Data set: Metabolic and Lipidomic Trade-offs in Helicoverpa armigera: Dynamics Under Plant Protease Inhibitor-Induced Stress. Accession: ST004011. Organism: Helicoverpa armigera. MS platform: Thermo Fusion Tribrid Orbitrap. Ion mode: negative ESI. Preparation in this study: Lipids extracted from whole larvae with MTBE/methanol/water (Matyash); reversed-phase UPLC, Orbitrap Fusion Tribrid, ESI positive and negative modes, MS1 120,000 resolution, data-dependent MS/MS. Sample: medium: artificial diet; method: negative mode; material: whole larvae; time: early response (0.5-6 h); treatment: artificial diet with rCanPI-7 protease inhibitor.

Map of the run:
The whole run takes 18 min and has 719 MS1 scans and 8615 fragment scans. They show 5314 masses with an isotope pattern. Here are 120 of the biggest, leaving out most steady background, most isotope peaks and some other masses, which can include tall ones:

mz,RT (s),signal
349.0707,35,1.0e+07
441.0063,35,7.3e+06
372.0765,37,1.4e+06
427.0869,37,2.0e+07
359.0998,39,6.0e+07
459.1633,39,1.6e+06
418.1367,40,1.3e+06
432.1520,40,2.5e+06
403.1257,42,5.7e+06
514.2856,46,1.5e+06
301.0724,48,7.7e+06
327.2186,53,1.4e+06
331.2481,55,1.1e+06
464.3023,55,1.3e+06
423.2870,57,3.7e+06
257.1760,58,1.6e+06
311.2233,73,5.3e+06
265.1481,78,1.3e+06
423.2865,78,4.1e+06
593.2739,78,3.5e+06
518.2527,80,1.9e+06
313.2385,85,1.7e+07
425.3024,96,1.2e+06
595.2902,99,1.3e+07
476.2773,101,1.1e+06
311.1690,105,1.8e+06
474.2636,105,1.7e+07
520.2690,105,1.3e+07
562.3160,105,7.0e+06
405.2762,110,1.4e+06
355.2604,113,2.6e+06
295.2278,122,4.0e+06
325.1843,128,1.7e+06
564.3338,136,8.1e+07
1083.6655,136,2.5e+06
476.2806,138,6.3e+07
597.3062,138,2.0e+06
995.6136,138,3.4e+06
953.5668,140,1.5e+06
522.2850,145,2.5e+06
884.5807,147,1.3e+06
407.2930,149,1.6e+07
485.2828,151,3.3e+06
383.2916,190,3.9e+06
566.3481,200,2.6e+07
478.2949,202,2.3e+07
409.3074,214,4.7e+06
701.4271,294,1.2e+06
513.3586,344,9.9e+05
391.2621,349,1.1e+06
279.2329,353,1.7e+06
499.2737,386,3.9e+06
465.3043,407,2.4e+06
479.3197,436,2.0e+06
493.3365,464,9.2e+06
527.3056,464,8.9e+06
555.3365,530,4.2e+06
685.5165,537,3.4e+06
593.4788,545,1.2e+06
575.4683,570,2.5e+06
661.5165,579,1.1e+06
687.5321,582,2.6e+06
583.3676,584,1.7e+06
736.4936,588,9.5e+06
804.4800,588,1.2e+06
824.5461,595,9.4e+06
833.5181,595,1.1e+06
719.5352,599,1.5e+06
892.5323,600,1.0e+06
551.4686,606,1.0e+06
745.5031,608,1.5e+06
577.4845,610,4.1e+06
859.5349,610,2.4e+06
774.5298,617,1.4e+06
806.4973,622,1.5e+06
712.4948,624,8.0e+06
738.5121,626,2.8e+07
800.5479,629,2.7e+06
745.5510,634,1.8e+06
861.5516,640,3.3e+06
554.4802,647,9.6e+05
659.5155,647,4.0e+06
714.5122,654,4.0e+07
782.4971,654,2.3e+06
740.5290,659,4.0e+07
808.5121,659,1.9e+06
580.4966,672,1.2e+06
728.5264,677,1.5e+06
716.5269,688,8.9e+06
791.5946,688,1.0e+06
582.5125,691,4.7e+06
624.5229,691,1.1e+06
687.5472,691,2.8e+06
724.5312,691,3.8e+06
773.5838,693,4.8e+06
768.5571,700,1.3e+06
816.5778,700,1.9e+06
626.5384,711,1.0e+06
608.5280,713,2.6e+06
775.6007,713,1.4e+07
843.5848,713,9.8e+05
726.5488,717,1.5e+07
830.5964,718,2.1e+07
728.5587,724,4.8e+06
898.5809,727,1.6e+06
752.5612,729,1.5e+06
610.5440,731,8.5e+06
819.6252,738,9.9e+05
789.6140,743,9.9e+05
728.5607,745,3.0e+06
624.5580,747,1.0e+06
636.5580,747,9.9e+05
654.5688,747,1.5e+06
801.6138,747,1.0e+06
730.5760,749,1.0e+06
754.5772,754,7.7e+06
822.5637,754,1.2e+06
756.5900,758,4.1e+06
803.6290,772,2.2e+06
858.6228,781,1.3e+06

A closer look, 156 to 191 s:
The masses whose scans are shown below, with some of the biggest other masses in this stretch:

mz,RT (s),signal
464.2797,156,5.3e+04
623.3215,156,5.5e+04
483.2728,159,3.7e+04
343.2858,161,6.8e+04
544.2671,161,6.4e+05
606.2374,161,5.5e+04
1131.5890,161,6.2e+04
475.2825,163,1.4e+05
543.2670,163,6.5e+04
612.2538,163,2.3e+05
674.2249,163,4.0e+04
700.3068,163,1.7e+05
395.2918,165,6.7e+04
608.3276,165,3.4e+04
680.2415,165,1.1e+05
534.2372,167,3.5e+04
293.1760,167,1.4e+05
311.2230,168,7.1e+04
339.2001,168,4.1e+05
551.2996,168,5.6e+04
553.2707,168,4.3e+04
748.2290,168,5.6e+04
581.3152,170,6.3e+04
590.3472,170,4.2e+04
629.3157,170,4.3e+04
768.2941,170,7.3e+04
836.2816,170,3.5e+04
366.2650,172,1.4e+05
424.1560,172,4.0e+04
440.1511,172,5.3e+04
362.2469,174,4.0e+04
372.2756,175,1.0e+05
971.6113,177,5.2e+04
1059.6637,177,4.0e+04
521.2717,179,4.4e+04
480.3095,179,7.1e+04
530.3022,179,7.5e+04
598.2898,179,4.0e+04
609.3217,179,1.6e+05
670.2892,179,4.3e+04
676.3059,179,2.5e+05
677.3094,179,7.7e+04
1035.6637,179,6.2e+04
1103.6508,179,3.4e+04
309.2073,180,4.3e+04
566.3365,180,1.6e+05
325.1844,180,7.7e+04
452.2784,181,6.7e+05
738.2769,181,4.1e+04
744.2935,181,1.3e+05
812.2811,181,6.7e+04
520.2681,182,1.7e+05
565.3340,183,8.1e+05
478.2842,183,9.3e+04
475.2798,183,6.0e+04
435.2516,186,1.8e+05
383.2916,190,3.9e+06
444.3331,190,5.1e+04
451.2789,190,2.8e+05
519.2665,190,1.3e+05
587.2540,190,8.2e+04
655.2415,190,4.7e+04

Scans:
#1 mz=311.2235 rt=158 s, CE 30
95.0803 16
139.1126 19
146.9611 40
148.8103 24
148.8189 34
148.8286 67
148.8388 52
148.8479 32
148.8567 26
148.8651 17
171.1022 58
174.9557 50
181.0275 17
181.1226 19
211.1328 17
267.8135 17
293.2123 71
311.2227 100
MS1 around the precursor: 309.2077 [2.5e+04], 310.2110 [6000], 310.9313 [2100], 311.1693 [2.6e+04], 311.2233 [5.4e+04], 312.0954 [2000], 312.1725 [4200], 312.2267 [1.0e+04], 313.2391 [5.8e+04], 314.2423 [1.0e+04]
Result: Best ion formula, uncertain: C18H31O4-. May be an in-source fragment.

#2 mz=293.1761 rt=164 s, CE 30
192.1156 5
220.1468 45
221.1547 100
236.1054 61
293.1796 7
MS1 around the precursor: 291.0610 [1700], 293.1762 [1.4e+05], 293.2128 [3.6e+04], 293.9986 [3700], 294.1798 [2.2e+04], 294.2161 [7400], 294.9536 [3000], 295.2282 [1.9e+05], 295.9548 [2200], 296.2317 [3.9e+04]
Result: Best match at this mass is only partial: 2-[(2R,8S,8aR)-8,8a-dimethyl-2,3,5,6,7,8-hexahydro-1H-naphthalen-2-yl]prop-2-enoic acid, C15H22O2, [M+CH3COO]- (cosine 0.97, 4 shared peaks). Tentative formulas, best first: C17H25O4-, score 0.85. Top candidate: [M+CH3COO]- of C15H22O2.

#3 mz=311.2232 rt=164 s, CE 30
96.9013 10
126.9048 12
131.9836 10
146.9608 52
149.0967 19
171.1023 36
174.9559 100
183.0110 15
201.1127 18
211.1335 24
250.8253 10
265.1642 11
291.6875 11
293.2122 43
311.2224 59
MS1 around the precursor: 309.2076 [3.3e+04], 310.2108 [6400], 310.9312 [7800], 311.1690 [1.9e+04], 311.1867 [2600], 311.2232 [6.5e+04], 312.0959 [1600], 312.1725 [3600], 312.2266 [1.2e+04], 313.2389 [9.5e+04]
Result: Best ion formula, uncertain: C18H31O4-. May be an in-source fragment.

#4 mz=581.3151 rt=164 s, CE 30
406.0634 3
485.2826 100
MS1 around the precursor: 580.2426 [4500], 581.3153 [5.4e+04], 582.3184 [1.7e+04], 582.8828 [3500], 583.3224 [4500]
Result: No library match. No formula scored well.

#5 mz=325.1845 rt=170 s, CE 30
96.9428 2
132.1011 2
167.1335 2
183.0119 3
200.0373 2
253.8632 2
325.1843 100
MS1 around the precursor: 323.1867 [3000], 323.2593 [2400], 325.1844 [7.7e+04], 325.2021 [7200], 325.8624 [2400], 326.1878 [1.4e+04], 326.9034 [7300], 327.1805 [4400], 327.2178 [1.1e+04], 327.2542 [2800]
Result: Best ion formula, uncertain: C18H29O3S-. This scan alone may not settle the call.

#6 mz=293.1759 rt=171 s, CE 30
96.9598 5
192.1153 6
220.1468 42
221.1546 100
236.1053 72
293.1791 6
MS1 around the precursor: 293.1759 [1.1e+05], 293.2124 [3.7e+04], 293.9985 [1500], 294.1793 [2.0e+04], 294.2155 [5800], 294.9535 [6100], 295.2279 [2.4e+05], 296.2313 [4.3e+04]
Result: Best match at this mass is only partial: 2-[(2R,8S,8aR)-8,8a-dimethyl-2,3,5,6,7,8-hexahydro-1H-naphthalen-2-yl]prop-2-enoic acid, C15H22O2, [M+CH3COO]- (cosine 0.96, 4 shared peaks). Tentative formulas, best first: C17H25O4-, score 0.88.

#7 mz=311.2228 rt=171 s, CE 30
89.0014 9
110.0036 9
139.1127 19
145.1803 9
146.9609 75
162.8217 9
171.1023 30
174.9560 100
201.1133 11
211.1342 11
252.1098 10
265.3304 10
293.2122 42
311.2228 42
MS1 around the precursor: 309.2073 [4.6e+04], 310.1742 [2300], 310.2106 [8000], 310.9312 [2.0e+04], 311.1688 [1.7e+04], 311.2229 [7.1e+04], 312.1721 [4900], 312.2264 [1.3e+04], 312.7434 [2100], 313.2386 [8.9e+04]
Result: Best ion formula, uncertain: C18H31O4-. May be an in-source fragment.

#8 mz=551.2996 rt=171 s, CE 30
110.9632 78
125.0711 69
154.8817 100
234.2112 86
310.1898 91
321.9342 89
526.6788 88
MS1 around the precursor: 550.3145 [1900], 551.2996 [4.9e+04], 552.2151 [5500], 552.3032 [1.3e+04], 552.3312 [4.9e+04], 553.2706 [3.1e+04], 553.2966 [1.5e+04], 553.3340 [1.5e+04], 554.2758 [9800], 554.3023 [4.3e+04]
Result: Best ion formula, uncertain: C26H48O10P-. This ion alone may not settle the call. Some main peaks are unassigned, so the spectrum may be mixed.

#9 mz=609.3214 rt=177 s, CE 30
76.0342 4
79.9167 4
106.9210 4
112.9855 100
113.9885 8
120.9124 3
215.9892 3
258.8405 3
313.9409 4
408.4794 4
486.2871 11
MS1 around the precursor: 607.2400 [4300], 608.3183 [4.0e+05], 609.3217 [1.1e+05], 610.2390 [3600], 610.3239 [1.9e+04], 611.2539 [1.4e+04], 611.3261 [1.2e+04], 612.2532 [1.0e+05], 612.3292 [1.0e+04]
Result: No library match. Tentative formulas, best first: C23H53N4O10S2-, score 0.37.

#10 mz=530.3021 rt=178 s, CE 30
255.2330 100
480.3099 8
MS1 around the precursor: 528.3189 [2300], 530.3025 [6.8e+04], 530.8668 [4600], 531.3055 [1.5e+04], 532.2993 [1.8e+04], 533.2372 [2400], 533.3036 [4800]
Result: Likely the lipid LPC 16:0 (C24H50NO7P, [M+Cl]-). This scan alone may not settle the call. (p = 0.73).
Assigned peaks:
- 255.2330 C16H31O2-

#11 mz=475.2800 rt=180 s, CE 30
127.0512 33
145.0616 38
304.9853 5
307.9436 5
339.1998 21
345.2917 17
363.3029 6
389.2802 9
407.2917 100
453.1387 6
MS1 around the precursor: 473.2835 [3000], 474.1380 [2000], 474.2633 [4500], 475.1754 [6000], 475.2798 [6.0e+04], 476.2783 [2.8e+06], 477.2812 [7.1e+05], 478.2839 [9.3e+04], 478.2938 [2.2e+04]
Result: Likely the lipid FA 18:2 amide of glutamine (C23H40N2O4, [M-H+HCOONa]-). This ion alone may not settle the call. (p = 0.74).
Assigned peaks:
- 127.0512 C5H7N2O2-
- 145.0616 C5H9N2O3-
- 345.2917 C22H37N2O-
- 363.3029 C22H39N2O2-
- 407.2917 C23H39N2O4- loss of CHNaO2

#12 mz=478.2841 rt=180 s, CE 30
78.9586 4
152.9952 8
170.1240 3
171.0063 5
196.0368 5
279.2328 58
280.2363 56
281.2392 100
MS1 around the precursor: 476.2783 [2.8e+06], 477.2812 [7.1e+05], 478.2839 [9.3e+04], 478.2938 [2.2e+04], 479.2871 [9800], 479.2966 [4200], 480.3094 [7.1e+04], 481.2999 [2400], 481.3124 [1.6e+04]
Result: Likely the lipid LPE 18:2 (C23H44NO7P, [M-H]-). What was isolated is the M+2 isotope of that ion. (p = 0.77)

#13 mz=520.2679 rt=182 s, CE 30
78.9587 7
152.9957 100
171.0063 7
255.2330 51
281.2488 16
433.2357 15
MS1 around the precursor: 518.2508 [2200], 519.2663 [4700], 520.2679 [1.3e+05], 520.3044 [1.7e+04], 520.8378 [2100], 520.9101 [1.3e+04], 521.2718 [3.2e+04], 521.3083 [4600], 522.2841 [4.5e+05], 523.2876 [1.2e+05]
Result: Likely formula C24H44NO9P ([M-H]-, ion C24H43NO9P-). (p = 0.94). Class: Glycerophospholipids.
Assigned peaks:
- 78.9587 O3P-
- 152.9957 C3H6O5P-
- 171.0063 C3H8O6P-
- 255.2330 C16H31O2-
- 281.2488 C18H33O2-
- 433.2357 C21H38O7P- loss of C3H5NO2

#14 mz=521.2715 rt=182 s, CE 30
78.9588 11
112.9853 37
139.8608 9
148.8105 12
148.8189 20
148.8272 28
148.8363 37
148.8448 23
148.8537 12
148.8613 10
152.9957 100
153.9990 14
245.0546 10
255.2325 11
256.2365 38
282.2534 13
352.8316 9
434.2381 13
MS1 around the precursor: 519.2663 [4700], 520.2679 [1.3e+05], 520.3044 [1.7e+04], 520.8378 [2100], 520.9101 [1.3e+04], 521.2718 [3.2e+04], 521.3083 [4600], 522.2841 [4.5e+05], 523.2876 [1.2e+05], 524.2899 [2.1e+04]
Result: The ion is C24H43NO9P-. What was isolated is the M+1 isotope of that ion.

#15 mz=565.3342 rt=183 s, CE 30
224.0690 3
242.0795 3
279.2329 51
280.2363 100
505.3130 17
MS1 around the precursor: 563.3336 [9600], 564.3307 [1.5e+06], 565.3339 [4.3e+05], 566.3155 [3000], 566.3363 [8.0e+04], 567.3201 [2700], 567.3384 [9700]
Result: The ion is C27H51NO9P-. What was isolated is the M+1 isotope of that ion.

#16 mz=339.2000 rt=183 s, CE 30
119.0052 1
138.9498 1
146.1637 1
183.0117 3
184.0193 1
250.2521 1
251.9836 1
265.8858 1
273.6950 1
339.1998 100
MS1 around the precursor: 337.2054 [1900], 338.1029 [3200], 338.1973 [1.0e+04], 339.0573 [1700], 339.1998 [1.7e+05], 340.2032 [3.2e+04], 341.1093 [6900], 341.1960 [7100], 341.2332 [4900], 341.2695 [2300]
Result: Best ion formula, uncertain: C19H31O3S-. This scan alone may not settle the call.

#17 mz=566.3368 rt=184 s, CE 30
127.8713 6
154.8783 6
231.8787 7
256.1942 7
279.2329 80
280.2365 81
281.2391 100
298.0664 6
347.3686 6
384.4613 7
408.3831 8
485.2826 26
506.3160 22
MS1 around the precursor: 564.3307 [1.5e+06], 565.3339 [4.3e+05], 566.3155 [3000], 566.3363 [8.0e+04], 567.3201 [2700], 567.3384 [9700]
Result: Likely the lipid LPC 18:2 (C26H50NO7P, [M+HCOO]-). What was isolated is the M+2 isotope of that ion. (p = 0.85)

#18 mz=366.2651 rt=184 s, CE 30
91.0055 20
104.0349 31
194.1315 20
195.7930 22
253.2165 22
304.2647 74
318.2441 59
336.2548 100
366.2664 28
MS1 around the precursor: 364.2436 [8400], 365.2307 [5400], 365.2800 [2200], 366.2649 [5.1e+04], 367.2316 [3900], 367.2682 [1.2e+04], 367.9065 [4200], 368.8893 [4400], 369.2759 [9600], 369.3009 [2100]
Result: A weak lead: FA 18:2 amide of serine, C21H37NO4, [M-H]-. (p = 0.64).
Assigned peaks:
- 104.0349 C3H6NO3-
- 194.1315 C12H18O2-•
- 253.2165 C16H29O2-
- 304.2647 C20H34NO- loss of CH2O3
- 318.2441 C20H32NO2- loss of CH4O2
- 336.2548 C20H34NO3- loss of CH2O
- 366.2664 C21H36NO4- (precursor)

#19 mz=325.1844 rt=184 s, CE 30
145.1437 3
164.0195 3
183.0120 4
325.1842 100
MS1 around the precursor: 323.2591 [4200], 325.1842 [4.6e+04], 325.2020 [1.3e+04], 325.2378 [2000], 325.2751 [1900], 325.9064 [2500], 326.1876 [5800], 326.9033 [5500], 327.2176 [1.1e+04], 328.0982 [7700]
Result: Best ion formula, uncertain: C18H29O3S-. This scan alone may not settle the call.

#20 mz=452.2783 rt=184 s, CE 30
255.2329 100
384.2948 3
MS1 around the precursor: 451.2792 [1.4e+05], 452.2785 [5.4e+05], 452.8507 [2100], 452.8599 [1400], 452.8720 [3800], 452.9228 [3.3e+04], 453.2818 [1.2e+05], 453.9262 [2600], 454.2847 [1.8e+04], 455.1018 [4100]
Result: Likely the lipid LPE 16:0 (C21H44NO7P, [M-H]-). (p = 0.81).
Assigned peaks:
- 255.2329 C16H31O2-

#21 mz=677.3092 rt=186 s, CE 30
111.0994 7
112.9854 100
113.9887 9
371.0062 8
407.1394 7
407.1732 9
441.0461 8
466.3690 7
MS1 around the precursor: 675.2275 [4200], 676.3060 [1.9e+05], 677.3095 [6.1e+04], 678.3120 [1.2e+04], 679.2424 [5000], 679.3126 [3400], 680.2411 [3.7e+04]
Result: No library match. Tentative formulas, best first: C26H53N4O12S2-, score 0.15.

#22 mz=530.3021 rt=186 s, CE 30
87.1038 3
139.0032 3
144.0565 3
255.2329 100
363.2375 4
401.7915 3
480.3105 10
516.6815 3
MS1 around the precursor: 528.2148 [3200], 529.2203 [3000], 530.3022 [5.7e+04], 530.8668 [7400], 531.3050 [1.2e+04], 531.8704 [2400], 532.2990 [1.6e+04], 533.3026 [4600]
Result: Likely the lipid LPC 16:0 (C24H50NO7P, [M+Cl]-). This scan alone may not settle the call. (p = 0.73).
Assigned peaks:
- 255.2329 C16H31O2-

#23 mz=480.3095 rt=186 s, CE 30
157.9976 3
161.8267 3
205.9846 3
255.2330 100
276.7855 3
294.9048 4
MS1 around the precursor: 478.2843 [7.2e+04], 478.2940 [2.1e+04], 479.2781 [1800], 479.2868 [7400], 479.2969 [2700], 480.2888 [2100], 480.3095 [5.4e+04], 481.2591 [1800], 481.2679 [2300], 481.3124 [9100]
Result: Likely formula C25H43N3O6 ([M-H]-, ion C25H42N3O6-). This scan alone may not settle the call. (p = 0.76).
Structure candidates for C25H43N3O6 [M-H]-, most likely first:
- P-Ara-C, CCCCCCCCCCCCCCCC(=O)OCC1OC(n2ccc(N)nc2=O)C(O)C1O 0.38
- not listed 0.62
Assigned peaks:
- 255.2330 C16H31O2-

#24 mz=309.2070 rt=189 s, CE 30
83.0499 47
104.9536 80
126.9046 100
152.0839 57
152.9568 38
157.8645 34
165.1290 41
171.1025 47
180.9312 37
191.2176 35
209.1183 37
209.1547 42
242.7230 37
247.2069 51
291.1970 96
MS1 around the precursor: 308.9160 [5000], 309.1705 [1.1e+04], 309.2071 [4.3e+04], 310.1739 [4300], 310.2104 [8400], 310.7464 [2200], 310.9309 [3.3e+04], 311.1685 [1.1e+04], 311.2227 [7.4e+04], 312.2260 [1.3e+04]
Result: Best ion formula, uncertain: C18H29O4-. (p = 0.80). Class: Fatty Acyls.
Assigned peaks:
- 83.0499 C5H7O-
- 152.0839 C9H12O2-•
- 165.1290 C11H17O-
- 171.1025 C9H15O3-
- 209.1183 C12H17O3-
- 209.1547 C13H21O2-
- 247.2069 C17H27O- loss of CH2O3
- 291.1970 C18H27O3- loss of H2O

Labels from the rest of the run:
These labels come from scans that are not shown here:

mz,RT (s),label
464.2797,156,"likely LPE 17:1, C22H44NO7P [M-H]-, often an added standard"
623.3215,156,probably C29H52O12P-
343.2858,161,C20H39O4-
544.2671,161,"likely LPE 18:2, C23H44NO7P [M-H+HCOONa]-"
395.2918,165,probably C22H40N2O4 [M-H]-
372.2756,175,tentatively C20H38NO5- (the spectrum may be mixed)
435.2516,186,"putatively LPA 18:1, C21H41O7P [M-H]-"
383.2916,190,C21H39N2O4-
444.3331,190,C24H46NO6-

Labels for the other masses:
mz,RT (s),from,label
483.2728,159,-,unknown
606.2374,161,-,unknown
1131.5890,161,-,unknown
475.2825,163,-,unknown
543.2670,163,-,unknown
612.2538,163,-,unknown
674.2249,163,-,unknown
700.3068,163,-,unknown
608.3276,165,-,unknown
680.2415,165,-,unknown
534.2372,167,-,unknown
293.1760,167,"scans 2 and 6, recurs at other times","unknown (perhaps background, or a peak's tail)"
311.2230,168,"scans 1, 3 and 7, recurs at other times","tentatively C18H31O4- (perhaps background, or a peak's tail)"
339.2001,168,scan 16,tentatively C19H31O3S-
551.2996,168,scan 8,tentatively C26H48O10P- (the spectrum may be mixed)
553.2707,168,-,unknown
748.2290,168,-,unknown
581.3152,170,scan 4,unknown
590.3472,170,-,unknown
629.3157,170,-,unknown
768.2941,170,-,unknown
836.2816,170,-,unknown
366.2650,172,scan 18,"tentatively FA 18:2 amide of serine, C21H37NO4 [M-H]-"
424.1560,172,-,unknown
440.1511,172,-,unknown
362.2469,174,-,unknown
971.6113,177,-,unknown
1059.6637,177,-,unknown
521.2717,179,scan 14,perhaps an isotope peak of C24H43NO9P-
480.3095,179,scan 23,probably C25H43N3O6 [M-H]-
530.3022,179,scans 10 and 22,"likely LPC 16:0, C24H50NO7P [M+Cl]-"
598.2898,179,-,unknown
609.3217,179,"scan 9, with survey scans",probably an isotope peak of 608.3184
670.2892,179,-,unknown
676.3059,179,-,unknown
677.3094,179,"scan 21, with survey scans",probably an isotope peak of 676.3059
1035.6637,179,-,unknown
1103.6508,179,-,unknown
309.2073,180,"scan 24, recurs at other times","tentatively C18H29O4- (perhaps background, or a peak's tail)"
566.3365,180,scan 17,perhaps an isotope peak of C27H51NO9P-
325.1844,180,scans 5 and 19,tentatively C18H29O3S-
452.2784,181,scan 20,"likely LPE 16:0, C21H44NO7P [M-H]-"
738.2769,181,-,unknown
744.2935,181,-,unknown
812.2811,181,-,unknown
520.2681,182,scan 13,probably C24H44NO9P [M-H]-
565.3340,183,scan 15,perhaps an isotope peak of C27H51NO9P-
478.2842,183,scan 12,perhaps an isotope peak of C23H43NO7P-
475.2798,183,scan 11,"likely FA 18:2 amide of glutamine, C23H40N2O4 [M-H+HCOONa]-"
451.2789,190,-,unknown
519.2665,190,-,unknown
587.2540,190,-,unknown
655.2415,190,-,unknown